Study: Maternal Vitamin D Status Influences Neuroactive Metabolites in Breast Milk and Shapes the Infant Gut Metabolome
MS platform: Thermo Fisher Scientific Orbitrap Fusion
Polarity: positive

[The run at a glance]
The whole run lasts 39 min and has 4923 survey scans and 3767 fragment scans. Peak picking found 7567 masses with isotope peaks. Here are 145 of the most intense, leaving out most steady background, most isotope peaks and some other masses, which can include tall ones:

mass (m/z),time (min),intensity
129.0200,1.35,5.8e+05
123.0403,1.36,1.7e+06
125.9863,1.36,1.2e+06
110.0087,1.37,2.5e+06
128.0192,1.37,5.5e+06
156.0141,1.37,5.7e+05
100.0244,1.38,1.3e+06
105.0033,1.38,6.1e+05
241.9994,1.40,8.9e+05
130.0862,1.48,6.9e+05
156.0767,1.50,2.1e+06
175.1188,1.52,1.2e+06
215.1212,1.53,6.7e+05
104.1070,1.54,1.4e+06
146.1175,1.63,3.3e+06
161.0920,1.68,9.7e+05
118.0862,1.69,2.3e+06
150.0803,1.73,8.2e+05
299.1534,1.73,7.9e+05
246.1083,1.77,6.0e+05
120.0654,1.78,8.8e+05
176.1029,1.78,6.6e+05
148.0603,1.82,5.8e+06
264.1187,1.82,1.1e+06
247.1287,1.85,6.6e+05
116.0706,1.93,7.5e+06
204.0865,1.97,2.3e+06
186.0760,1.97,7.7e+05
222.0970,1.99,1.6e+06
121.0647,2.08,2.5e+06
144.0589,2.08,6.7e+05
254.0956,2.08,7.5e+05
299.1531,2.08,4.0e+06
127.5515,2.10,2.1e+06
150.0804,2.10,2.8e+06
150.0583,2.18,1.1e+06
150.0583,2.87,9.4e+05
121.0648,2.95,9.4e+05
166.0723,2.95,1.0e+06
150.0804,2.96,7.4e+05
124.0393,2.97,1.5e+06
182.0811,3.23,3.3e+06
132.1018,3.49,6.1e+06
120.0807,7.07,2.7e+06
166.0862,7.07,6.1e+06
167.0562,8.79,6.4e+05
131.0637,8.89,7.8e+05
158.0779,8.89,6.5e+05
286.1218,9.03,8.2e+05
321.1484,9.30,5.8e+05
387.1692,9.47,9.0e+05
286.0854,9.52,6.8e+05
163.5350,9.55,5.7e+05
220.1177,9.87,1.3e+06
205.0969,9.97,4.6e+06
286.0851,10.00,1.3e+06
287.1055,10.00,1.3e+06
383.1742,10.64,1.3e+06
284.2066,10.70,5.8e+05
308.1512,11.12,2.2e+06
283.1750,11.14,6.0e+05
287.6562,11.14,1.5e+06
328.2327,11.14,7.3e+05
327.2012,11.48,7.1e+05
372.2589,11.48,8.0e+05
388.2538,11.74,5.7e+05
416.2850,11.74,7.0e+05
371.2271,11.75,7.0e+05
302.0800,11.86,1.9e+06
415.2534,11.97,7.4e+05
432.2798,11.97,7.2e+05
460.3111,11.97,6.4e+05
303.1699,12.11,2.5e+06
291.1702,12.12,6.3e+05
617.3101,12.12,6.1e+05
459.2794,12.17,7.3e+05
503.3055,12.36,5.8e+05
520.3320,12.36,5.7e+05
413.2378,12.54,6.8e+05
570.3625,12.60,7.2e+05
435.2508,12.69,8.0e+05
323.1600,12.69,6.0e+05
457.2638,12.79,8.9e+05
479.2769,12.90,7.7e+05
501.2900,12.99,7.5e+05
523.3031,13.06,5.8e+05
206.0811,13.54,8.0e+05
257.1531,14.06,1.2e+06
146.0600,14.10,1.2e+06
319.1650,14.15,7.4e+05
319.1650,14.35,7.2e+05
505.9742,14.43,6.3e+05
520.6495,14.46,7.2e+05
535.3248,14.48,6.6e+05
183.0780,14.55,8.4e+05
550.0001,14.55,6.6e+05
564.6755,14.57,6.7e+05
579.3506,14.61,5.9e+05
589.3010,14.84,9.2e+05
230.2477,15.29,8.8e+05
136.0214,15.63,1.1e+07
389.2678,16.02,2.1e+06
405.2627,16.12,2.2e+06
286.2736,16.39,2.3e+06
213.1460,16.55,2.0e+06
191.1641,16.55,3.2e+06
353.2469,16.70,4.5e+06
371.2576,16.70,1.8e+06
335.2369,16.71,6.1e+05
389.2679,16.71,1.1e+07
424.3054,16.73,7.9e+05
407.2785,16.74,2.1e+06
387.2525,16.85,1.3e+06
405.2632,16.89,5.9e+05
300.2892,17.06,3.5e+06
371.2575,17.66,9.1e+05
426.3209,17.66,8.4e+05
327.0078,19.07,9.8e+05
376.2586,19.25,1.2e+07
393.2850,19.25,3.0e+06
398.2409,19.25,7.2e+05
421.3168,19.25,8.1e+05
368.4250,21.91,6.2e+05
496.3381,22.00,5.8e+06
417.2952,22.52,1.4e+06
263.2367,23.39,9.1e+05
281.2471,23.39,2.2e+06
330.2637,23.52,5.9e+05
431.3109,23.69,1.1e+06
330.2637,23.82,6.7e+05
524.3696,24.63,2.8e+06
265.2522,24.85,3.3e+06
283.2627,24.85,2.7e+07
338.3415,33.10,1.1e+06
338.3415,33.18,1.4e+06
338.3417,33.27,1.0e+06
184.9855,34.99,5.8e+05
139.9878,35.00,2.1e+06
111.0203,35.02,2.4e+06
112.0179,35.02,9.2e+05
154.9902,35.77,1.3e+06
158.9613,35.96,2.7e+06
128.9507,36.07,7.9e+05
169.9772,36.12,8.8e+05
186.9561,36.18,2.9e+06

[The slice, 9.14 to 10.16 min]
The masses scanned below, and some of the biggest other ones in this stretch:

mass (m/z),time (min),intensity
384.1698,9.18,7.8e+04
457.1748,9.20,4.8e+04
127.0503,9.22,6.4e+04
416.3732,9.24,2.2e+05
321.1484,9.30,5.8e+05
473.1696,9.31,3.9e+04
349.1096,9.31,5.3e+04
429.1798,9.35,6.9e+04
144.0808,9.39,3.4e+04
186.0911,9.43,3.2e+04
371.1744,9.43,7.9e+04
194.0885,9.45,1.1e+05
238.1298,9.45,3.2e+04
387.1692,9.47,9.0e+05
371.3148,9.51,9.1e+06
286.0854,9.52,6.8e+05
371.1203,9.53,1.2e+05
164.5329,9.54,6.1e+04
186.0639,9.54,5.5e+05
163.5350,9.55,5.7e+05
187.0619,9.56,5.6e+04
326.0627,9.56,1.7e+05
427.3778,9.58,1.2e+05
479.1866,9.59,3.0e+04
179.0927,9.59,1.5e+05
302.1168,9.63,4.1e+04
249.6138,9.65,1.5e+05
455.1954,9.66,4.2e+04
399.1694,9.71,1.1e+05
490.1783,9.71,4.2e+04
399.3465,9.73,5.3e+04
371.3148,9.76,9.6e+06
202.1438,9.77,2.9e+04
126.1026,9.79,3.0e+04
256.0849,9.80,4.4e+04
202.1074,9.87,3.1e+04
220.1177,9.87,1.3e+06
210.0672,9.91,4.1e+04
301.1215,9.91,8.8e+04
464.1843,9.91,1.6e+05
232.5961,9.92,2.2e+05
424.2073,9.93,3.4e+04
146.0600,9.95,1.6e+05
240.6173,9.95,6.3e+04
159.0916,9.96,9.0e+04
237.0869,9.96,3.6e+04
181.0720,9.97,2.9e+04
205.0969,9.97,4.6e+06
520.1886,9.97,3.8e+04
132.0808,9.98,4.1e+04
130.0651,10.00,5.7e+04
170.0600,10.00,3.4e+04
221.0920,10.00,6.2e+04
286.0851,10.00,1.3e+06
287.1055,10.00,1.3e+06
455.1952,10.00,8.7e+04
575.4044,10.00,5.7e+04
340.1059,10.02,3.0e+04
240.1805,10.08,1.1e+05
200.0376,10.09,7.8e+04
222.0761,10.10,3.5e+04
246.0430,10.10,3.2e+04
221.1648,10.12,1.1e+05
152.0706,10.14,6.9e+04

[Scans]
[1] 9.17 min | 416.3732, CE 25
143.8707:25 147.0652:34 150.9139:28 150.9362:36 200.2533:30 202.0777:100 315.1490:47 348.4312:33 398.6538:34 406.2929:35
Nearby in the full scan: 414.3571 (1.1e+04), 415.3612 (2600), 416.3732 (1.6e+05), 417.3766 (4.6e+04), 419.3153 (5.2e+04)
Ion formula probably C24H50NO4+. Much of the strong signal is not assigned to this ion.

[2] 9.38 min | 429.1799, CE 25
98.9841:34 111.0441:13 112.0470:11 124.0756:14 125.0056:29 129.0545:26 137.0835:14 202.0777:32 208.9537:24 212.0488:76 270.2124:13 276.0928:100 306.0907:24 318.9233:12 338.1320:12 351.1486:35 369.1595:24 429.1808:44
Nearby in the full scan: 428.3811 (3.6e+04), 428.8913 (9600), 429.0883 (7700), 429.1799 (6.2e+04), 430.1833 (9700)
Mass differences fit C2H4O2 to 369.1595. Fragments with one fitting formula: 129.0545 C6H9O3+, 124.0756 C7H10NO+, 111.0441 C6H7O2+. No formula scored well. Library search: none.

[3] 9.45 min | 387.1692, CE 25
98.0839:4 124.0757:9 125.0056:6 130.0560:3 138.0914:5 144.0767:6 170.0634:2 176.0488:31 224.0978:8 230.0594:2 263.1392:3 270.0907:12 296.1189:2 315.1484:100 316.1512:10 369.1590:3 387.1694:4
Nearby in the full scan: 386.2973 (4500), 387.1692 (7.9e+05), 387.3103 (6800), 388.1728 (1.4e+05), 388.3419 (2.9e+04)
Tentative formulas, best first: C16H27N4O5S+, score 0.54. Top candidate: [M+H]+ of C16H26N4O5S. Assuming C16H27N4O5S+: fragments: 315.1484 C13H23N4O3S+, 270.0907 C11H16N3O3S+, 144.0767 C5H10N3O2+, 138.0914 C8H12NO+, 125.0056 C6H5OS+, 124.0757 C7H10NO+. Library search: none.

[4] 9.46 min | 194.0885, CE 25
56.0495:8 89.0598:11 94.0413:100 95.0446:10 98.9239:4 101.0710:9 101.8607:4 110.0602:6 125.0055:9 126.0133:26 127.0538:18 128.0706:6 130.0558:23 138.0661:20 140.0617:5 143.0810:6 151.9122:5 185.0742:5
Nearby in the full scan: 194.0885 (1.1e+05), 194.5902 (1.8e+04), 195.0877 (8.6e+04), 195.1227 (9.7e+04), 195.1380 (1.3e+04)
Fragments with one fitting formula: 143.0810 C6H11N2O2+, 128.0706 C6H10NO2+, 110.0602 C6H8NO+, 101.0710 C4H9N2O+, 89.0598 C4H9O2+, 56.0495 C3H6N+. No formula scored well. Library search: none.

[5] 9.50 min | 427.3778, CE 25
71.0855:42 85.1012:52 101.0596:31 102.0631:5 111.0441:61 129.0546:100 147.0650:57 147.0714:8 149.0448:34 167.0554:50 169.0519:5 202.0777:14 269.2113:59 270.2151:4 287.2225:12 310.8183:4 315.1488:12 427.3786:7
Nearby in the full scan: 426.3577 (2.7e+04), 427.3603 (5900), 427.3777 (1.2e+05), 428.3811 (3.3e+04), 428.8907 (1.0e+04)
Ion C26H51O4+, likely [M+H]+ of C26H50O4; structure open.
Peak assignments: 71.0855 C5H11+; 85.1012 C6H13+; 101.0596 C5H9O2+; 111.0441 C6H7O2+; 129.0546 C6H9O3+; 147.0650 C6H11O4+; 269.2113 C16H29O3+ (C10H22O lost); 287.2225 C16H31O4+ (C10H20 lost); 427.3786 precursor
Chance of each structure for C26H50O4 [M+H]+: bis(8-methylnonyl) hexanedioate, CC(C)CCCCCCCOC(=O)CCCCC(=O)OCCCCCCCC(C)C, p=21%; didecyl hexanedioate, CCCCCCCCCCOC(=O)CCCCC(=O)OCCCCCCCCCC, p=5%; CC(C)CCCC(C)CCOC(=O)CCCCC(=O)OCCC(C)CCCC(C)C (in silico), p=4%; bis(5-methyl-2-propan-2-ylhexyl) hexanedioate, CC(C)CCC(COC(=O)CCCCC(=O)OCC(CCC(C)C)C(C)C)C(C)C, p=4%; bis(2-ethyloctyl) hexanedioate, CCCCCCC(CC)COC(=O)CCCCC(=O)OCC(CC)CCCCCC, p=4%; other, p=62%

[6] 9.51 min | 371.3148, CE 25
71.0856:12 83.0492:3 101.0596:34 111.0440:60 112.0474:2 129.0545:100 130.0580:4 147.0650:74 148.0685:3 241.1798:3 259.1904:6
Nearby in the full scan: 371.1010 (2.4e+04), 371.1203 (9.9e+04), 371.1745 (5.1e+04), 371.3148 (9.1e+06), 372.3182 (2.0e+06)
Level 2: Di(2-ethylhexyl) adipate | C22H42O4 | [M+H]+ | CCCCC(CC)COC(=O)CCCCC(=O)OCC(CC)CCCC A positional isomer or stereoisomer could give the same spectrum.
Peak assignments: 71.0856 C5H11+; 83.0492 C5H7O+; 101.0596 C5H9O2+; 111.0440 C6H7O2+; 129.0545 C6H9O3+; 147.0650 C6H11O4+; 241.1798 C14H25O3+ (C8H18O lost); 259.1904 C14H27O4+ (C8H16 lost)

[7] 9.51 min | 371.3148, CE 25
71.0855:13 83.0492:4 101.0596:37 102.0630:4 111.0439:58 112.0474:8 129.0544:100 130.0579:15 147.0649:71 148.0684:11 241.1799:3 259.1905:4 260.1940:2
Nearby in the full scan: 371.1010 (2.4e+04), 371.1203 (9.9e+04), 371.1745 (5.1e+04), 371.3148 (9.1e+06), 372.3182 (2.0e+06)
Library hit: Di(2-ethylhexyl) adipate; C22H42O4; [M+H]+; CCCCC(CC)COC(=O)CCCCC(=O)OCC(CC)CCCC.
Peak assignments: 71.0855 C5H11+; 83.0492 C5H7O+; 101.0596 C5H9O2+; 111.0439 C6H7O2+; 129.0544 C6H9O3+; 147.0649 C6H11O4+; 241.1799 C14H25O3+ (C8H18O lost); 259.1905 C14H27O4+ (C8H16 lost)

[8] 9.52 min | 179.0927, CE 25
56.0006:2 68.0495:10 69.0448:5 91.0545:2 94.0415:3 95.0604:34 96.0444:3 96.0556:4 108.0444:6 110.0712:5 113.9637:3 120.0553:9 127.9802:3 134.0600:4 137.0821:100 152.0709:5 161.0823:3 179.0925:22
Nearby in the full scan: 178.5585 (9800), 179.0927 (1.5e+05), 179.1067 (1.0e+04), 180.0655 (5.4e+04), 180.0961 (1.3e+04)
The ion is C8H11N4O+.
Peak assignments: 68.0495 C4H6N+ (C4H5N3O lost); 69.0448 C3H5N2+ (C5H6N2O lost); 95.0604 C5H7N2+ (C3H4N2O lost); 96.0556 C4H6N3+ (C4H5NO lost); 108.0444 C6H6NO+ (C2H5N3 lost); 110.0712 C5H8N3+ (C3H3NO lost); 120.0553 C6H6N3+ (C2H5NO lost); 137.0821 C6H9N4+ (C2H2O lost); 179.0925 precursor

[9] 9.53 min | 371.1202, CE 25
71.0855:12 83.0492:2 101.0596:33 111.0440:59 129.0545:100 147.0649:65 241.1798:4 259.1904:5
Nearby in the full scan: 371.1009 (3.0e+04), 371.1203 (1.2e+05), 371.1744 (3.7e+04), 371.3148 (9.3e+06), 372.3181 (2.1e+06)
Fragments with one fitting formula: 129.0545 C6H9O3+, 111.0440 C6H7O2+, 101.0596 C5H9O2+, 71.0855 C5H11+. Tentative formulas, best first: C14H19N4O8+, score 0.14; C12H24N2O9P+, score 0.13. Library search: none. The spectrum may be mixed.

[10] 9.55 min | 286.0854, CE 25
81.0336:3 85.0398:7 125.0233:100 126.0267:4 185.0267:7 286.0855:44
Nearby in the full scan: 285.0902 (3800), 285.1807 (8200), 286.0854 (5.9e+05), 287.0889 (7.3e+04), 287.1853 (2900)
Ion C11H16N3O4S+; neutral C11H15N3O4S, RDBE 6; structure open.
Peak assignments: 85.0398 C3H5N2O+; 125.0233 C6H5O3+ (C5H11N3OS lost); 185.0267 C8H9O3S+ (C3H7N3O lost); 286.0855 precursor

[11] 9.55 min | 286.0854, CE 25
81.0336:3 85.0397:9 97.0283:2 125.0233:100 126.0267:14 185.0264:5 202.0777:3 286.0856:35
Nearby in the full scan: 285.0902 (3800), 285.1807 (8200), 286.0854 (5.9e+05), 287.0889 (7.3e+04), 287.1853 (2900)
Level 4: C11H15N3O4S | [M+H]+.
Peak assignments: 85.0397 C3H5N2O+; 125.0233 C6H5O3+ (C5H11N3OS lost); 185.0264 C8H9O3S+ (C3H7N3O lost); 286.0856 precursor

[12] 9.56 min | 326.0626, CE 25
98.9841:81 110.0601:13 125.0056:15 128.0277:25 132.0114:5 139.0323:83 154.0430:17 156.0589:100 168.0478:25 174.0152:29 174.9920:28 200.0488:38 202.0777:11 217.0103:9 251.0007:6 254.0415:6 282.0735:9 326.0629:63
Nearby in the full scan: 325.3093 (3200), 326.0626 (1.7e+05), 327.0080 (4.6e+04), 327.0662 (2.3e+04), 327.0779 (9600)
Ion C13H16N3O3S2+, likely [M+H]+ of C13H15N3O3S2; structure open.
Peak assignments: 110.0601 C6H8NO+; 125.0056 C6H5OS+; 128.0277 C4H6N3S+ (C9H10O3S lost); 132.0114 C4H6NO2S+ (C9H10N2OS lost); 139.0323 C6H7N2S+ (C7H9NO3S lost); 154.0430 C6H8N3S+ (C7H8O3S lost); 156.0589 C6H10N3S+ (C7H6O3S lost); 168.0478 C8H10NOS+ (C5H6N2O2S lost); 174.0152 C5H8N3S2+ (C8H8O3 lost); 200.0488 C7H10N3O2S+ (C6H6OS lost); 217.0103 C7H9N2O2S2+ (C6H7NO lost); 254.0415 C10H12N3OS2+ (C3H4O2 lost); 282.0735 C12H16N3OS2+ (CO2 lost); 326.0629 precursor

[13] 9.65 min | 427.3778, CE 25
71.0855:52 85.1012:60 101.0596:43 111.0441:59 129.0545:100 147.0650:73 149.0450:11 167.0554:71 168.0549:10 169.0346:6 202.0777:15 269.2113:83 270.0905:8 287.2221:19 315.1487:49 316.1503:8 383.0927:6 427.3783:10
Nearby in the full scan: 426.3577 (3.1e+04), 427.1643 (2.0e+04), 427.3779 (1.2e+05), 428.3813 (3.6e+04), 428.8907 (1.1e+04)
Ion C26H51O4+, likely [M+H]+ of C26H50O4; structure open. Class: Fatty Acyls.
Peak assignments: 71.0855 C5H11+; 85.1012 C6H13+; 101.0596 C5H9O2+; 111.0441 C6H7O2+; 129.0545 C6H9O3+; 147.0650 C6H11O4+; 269.2113 C16H29O3+ (C10H22O lost); 287.2221 C16H31O4+ (C10H20 lost); 427.3783 precursor
Chance of each structure for C26H50O4 [M+H]+: bis(8-methylnonyl) hexanedioate, CC(C)CCCCCCCOC(=O)CCCCC(=O)OCCCCCCCC(C)C, p=21%; didecyl hexanedioate, CCCCCCCCCCOC(=O)CCCCC(=O)OCCCCCCCCCC, p=5%; CC(C)CCCC(C)CCOC(=O)CCCCC(=O)OCCC(C)CCCC(C)C (in silico), p=4%; bis(5-methyl-2-propan-2-ylhexyl) hexanedioate, CC(C)CCC(COC(=O)CCCCC(=O)OCC(CCC(C)C)C(C)C)C(C)C, p=4%; bis(2-ethyloctyl) hexanedioate, CCCCCCC(CC)COC(=O)CCCCC(=O)OCC(CC)CCCCCC, p=4%; other, p=62%

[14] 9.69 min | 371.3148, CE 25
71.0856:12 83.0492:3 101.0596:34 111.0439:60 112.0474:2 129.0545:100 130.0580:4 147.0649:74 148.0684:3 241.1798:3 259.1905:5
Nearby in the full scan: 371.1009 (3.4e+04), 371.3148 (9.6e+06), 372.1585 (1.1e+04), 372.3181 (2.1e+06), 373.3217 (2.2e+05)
Di(2-ethylhexyl) adipate, C22H42O4, [M+H]+, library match (level 2). SMILES CCCCC(CC)COC(=O)CCCCC(=O)OCC(CC)CCCC.
Peak assignments: 71.0856 C5H11+; 83.0492 C5H7O+; 101.0596 C5H9O2+; 111.0439 C6H7O2+; 129.0545 C6H9O3+; 147.0649 C6H11O4+; 241.1798 C14H25O3+ (C8H18O lost); 259.1905 C14H27O4+ (C8H16 lost)

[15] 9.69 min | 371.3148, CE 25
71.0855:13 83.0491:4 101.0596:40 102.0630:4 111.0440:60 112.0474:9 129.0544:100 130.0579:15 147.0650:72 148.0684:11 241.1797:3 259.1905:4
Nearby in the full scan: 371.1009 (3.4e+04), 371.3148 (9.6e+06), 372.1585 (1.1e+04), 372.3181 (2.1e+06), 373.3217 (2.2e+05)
[M+H]+, C22H42O4, O(CC(CC)CCCC)C(=O)CCCCC(=O)OCC(CC)CCCC, Di(2-ethylhexyl) adipate [level 2] Regioisomers cannot be ruled out by MS2.
Peak assignments: 71.0855 C5H11+; 83.0491 C5H7O+; 101.0596 C5H9O2+; 111.0440 C6H7O2+; 129.0544 C6H9O3+; 147.0650 C6H11O4+; 241.1797 C14H25O3+ (C8H18O lost); 259.1905 C14H27O4+ (C8H16 lost)

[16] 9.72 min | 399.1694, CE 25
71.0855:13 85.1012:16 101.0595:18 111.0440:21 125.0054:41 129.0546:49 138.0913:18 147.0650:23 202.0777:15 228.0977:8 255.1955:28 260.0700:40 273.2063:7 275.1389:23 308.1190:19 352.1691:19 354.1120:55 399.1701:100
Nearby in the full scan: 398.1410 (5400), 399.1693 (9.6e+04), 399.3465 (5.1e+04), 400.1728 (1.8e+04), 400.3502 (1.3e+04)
Mass differences fit C2H7N to 354.1120. Tentative formulas, best first: C17H27N4O5S+, score 0.56. Top candidate: [M+H]+ of C17H26N4O5S. Assuming C17H27N4O5S+: assigned product ions: 354.1120 C15H20N3O5S+, 275.1389 C15H19N2O3+, 273.2063 C16H25N4+, 260.0700 C9H14N3O4S+, 255.1955 C15H27O3+, 228.0977 C9H14N3O4+, 147.0650 C6H11O4+, 138.0913 C8H12NO+, 129.0546 C6H9O3+, 125.0054 C6H5OS+, 111.0440 C6H7O2+, 101.0595 C5H9O2+, 85.1012 C6H13+, 71.0855 C5H11+. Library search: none.

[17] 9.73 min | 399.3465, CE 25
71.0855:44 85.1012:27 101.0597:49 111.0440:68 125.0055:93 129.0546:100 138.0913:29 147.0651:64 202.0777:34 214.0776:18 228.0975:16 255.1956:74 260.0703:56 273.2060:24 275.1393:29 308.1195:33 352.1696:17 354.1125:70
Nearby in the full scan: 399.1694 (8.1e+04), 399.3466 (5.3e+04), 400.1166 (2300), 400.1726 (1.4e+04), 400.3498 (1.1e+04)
The ion is C24H47O4+. Class: Fatty Acyls.
Peak assignments: 71.0855 C5H11+; 85.1012 C6H13+; 101.0597 C5H9O2+; 111.0440 C6H7O2+; 129.0546 C6H9O3+; 147.0651 C6H11O4+; 255.1956 C15H27O3+ (C9H20O lost); 273.2060 C15H29O4+ (C9H18 lost)
Chance of each structure for C24H46O4 [M+H]+: bis(7-methyloctyl) hexanedioate, CC(C)CCCCCCOC(=O)CCCCC(=O)OCCCCCCC(C)C, p=8%; bis(2-ethylheptyl) hexanedioate, CCCCCC(CC)COC(=O)CCCCC(=O)OCC(CC)CCCCC (in silico), p=3%; other, p=89%

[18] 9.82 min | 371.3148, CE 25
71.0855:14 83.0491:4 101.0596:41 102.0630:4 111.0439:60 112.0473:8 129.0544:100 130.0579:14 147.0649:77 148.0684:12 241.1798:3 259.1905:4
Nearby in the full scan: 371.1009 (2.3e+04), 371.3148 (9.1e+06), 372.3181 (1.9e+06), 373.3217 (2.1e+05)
Level 2: Di(2-ethylhexyl) adipate | C22H42O4 | [M+H]+ | CCCCC(CC)COC(=O)CCCCC(=O)OCC(CC)CCCC.
Peak assignments: 71.0855 C5H11+; 83.0491 C5H7O+; 101.0596 C5H9O2+; 111.0439 C6H7O2+; 129.0544 C6H9O3+; 147.0649 C6H11O4+; 241.1798 C14H25O3+ (C8H18O lost); 259.1905 C14H27O4+ (C8H16 lost)

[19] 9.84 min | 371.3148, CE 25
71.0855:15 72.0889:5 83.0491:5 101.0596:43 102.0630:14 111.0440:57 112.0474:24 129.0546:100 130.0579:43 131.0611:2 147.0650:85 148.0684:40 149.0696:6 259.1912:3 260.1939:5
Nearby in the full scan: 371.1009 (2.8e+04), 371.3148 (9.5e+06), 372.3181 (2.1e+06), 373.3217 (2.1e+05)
Tentative: Di(2-ethylhexyl) adipate (C22H42O4, [M+H]+), CCCCC(CC)COC(=O)CCCCC(=O)OCC(CC)CCCC, or a close isomer. Belongs to Lipids and lipid-like molecules / Fatty Acyls.
Peak assignments: 71.0855 C5H11+; 83.0491 C5H7O+; 101.0596 C5H9O2+; 111.0440 C6H7O2+; 129.0546 C6H9O3+; 147.0650 C6H11O4+; 259.1912 C14H27O4+ (C8H16 lost)

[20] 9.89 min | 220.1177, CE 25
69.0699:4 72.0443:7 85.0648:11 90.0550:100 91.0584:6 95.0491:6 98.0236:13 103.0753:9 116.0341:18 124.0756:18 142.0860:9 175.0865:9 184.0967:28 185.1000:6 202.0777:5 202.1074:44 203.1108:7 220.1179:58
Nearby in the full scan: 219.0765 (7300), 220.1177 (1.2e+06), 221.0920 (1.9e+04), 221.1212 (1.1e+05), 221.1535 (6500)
[M+H]+, C9H17NO5, CC(C)(CO)C(O)C(=O)NCCC(=O)O, pantothenic acid [level 2] A positional isomer or stereoisomer could give the same spectrum.
Peak assignments: 69.0699 C5H9+ (C4H9NO5 lost); 72.0443 C3H6NO+ (C6H12O4 lost); 85.0648 C5H9O+ (C4H9NO4 lost); 90.0550 C3H8NO2+ (C6H10O3 lost); 95.0491 C6H7O+; 98.0236 C4H4NO2+; 103.0753 C5H11O2+ (C4H7NO3 lost); 116.0341 C4H6NO3+ (C5H12O2 lost); 124.0756 C7H10NO+; 142.0860 C7H12NO2+ (C2H6O3 lost); 184.0967 C9H14NO3+ (2 H2O lost); 202.1074 C9H16NO4+ (H2O lost); 220.1179 precursor

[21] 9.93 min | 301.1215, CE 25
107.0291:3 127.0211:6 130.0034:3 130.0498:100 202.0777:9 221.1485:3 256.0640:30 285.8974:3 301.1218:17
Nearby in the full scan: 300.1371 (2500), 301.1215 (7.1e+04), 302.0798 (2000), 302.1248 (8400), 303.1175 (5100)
Mass differences fit C2H7N to 256.0640. Tentative formulas, best first: C13H21N2O4S+, score 0.63. Top candidate: [M+H]+ of C13H20N2O4S. Assuming C13H21N2O4S+: assigned product ions: 256.0640 C11H14NO4S+, 130.0498 C5H8NO3+, 127.0211 C6H7OS+. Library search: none.

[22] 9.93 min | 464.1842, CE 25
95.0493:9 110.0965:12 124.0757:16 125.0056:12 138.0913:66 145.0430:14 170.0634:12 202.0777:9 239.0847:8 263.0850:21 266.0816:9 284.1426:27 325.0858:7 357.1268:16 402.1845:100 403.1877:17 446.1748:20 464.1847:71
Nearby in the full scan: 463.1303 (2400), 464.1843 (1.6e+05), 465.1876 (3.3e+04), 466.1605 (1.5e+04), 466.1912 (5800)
Ion formula probably C22H30N3O6S+.
Peak assignments: 95.0493 C6H7O+; 110.0965 C7H12N+; 124.0757 C7H10NO+; 125.0056 C6H5OS+; 138.0913 C8H12NO+; 145.0430 C5H9N2OS+; 170.0634 C8H12NOS+; 263.0850 C13H15N2O2S+; 266.0816 C16H12NO3+; 325.0858 C14H17N2O5S+ (C8H13NO lost); 357.1268 C19H21N2O3S+ (C3H9NO3 lost); 402.1845 C21H28N3O3S+ (CH2O3 lost); 446.1748 C22H28N3O5S+ (H2O lost); 464.1847 precursor

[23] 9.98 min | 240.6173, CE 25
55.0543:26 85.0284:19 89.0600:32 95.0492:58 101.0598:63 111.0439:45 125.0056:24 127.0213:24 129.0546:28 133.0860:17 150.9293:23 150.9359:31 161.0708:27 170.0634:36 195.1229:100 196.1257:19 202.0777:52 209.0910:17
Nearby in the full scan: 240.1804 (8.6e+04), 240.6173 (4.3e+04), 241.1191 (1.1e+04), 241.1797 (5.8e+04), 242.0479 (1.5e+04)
No formula scored well. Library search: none. The spectrum may be mixed.

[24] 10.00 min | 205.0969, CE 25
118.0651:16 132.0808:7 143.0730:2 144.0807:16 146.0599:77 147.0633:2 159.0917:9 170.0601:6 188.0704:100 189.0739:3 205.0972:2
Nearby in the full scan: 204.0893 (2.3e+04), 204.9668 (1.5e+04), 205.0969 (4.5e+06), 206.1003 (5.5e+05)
Level 2: Tryptophan | C11H12N2O2 | [M+H]+ | NC(Cc1c[nH]c2ccccc12)C(=O)O The isomer O=C(O)CNCc1c[nH]c2ccccc12 fits about as well.
Peak assignments: 118.0651 C8H8N+ (C3H5NO2 lost); 132.0808 C9H10N+ (C2H3NO2 lost); 144.0807 C10H10N+ (CH3NO2 lost); 146.0599 C9H8NO+ (C2H5NO lost); 159.0917 C10H11N2+ (CH2O2 lost); 170.0601 C11H8NO+ (H2O + NH3 lost); 188.0704 C11H10NO2+ (NH3 lost); 205.0972 precursor

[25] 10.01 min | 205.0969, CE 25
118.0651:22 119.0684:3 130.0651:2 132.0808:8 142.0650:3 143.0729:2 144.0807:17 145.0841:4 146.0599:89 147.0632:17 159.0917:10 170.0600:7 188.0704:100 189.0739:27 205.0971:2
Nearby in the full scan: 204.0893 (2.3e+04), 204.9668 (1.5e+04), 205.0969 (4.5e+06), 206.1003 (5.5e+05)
[M+H]+ of Tryptophan (C11H12N2O2); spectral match. c1ccc2c(CC(N)C(=O)O)c[nH]c2c1 The spectrum does not separate it from O=C(O)CNCc1c[nH]c2ccccc12. Belongs to Indoles and derivatives.
Peak assignments: 118.0651 C8H8N+ (C3H5NO2 lost); 130.0651 C9H8N+ (C2H5NO2 lost); 132.0808 C9H10N+ (C2H3NO2 lost); 142.0650 C10H8N+ (CH5NO2 lost); 144.0807 C10H10N+ (CH3NO2 lost); 146.0599 C9H8NO+ (C2H5NO lost); 159.0917 C10H11N2+ (CH2O2 lost); 170.0600 C11H8NO+ (H2O + NH3 lost); 188.0704 C11H10NO2+ (NH3 lost); 205.0971 precursor

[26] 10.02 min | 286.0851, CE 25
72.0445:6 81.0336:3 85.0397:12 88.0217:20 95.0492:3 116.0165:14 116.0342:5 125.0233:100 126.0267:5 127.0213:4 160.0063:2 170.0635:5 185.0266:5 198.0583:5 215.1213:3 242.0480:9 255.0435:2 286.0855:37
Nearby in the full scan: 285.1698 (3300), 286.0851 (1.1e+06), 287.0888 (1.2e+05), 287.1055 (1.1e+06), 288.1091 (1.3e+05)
Best formula C11H15N3O4S as [M+H]+; not identified further.
Peak assignments: 72.0445 C3H6NO+; 85.0397 C3H5N2O+; 88.0217 C3H6NS+ (C8H10N2O4 lost); 116.0165 C4H6NOS+ (C7H10N2O3 lost); 116.0342 C4H6NO3+ (C7H10N2OS lost); 125.0233 C6H5O3+ (C5H11N3OS lost); 127.0213 C6H7OS+ (C5H9N3O3 lost); 170.0635 C8H12NOS+ (C3H4N2O3 lost); 185.0266 C8H9O3S+ (C3H7N3O lost); 198.0583 C9H12NO2S+ (C2H4N2O2 lost); 242.0480 C10H12NO4S+ (CH4N2 lost); 286.0855 precursor

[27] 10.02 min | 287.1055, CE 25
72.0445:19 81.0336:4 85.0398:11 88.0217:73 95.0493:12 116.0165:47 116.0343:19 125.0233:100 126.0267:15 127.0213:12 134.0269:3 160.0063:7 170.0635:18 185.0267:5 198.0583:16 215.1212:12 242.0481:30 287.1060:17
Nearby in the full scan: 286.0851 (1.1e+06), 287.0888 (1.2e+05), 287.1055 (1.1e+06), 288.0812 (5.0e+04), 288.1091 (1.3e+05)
Ion C12H19N2O4S+, likely [M+H]+ of C12H18N2O4S; structure open.
Peak assignments: 72.0445 C3H6NO+; 85.0398 C3H5N2O+; 88.0217 C3H6NS+ (C9H13NO4 lost); 95.0493 C6H7O+ (C6H12N2O3S lost); 116.0165 C4H6NOS+ (C8H13NO3 lost); 116.0343 C4H6NO3+ (C8H13NOS lost); 125.0233 C6H5O3+ (C6H14N2OS lost); 127.0213 C6H7OS+ (C6H12N2O3 lost); 160.0063 C5H6NO3S+ (C7H13NO lost); 170.0635 C8H12NOS+ (C4H7NO3 lost); 185.0267 C8H9O3S+ (C4H10N2O lost); 198.0583 C9H12NO2S+ (C3H7NO2 lost); 215.1212 C10H19N2OS+ (C2O3 lost); 242.0481 C10H12NO4S+ (C2H7N lost); 287.1060 precursor
Chance of each structure for C12H18N2O4S [M+H]+: CN(C)Cc1ccc(CSCCNC(=O)C(=O)O)o1 (in silico), p=22%; other, p=78%

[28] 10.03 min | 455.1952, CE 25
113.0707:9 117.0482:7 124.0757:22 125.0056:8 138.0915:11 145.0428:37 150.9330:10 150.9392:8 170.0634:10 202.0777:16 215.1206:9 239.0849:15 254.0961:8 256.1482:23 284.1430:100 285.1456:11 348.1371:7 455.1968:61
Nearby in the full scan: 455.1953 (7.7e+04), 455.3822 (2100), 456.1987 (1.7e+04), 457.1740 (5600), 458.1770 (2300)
Fragments with one fitting formula: 138.0915 C8H12NO+, 124.0757 C7H10NO+, 113.0707 C5H9N2O+. Tentative formulas, best first: C20H31N4O6S+, score 0.11. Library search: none.

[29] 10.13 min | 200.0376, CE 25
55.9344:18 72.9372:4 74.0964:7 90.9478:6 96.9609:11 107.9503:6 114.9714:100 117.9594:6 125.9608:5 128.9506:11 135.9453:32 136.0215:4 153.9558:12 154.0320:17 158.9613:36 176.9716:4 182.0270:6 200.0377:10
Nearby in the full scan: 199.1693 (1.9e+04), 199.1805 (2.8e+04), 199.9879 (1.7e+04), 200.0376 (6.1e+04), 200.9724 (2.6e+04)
Ion formula probably C8H10NO3S+. This spectrum alone may not be enough to confirm it.

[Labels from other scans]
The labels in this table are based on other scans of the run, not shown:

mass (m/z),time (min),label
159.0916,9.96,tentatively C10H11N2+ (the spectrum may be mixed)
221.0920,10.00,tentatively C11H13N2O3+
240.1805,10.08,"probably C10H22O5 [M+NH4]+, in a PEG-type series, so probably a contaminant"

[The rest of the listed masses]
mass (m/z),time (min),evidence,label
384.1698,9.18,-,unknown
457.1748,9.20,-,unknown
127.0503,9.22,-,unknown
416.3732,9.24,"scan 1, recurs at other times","tentatively C24H50NO4+ (the spectrum may be mixed) (perhaps background, or a peak's tail)"
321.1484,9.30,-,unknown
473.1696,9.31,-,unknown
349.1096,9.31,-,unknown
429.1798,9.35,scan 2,unknown
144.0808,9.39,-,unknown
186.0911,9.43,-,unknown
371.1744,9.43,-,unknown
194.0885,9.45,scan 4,unknown
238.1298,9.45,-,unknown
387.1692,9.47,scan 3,unknown
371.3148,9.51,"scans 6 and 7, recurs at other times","putatively Di(2-ethylhexyl) adipate, C22H42O4 [M+H]+, usually a lab contaminant (perhaps background, or a peak's tail)"
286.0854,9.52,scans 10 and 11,probably C11H15N3O4S [M+H]+
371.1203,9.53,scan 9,unknown
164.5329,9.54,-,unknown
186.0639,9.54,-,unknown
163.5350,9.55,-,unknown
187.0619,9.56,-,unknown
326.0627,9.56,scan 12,probably C13H15N3O3S2 [M+H]+
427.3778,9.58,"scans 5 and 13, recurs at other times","probably C26H50O4 [M+H]+ (perhaps background, or a peak's tail)"
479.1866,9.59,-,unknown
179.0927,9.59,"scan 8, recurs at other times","C8H11N4O+ (perhaps background, or a peak's tail)"
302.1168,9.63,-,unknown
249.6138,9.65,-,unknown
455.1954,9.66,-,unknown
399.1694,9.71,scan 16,unknown
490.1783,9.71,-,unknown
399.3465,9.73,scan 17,C24H47O4+
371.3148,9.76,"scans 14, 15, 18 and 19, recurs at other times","putatively Di(2-ethylhexyl) adipate, C22H42O4 [M+H]+, usually a lab contaminant (perhaps background, or a peak's tail)"
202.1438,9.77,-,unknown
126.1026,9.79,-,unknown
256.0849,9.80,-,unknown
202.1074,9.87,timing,probably [M+H-H2O]+ of the molecule that gives 220.1177 (putatively pantothenic acid)
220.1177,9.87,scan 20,"putatively pantothenic acid, C9H17NO5 [M+H]+"
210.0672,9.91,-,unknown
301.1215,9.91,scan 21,unknown
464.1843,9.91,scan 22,tentatively C22H30N3O6S+
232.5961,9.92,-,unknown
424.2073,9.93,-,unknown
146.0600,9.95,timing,probably an in-source fragment of the molecule that gives 205.0969 (putatively Tryptophan or an isomer)
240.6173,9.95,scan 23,unknown
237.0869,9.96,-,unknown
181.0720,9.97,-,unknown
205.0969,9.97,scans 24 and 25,"putatively Tryptophan or an isomer, C11H12N2O2 [M+H]+"
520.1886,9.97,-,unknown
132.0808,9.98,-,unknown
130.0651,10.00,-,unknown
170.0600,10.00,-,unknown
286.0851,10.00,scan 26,probably C11H15N3O4S [M+H]+
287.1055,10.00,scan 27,probably C12H18N2O4S [M+H]+
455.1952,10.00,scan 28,unknown
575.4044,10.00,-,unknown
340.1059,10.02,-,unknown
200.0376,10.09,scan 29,tentatively C8H10NO3S+
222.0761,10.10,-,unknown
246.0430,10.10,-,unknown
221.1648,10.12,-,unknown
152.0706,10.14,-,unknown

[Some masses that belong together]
- At 9.87 min, 2 masses probably come from one molecule, putatively pantothenic acid (C9H17NO5): 220.1177 [M+H]+ and 202.1074 [M+H-H2O]+.
- At 9.97 min, 2 masses probably come from one molecule, putatively Tryptophan or an isomer (C11H12N2O2): 205.0969 [M+H]+ and 146.0600 fragment.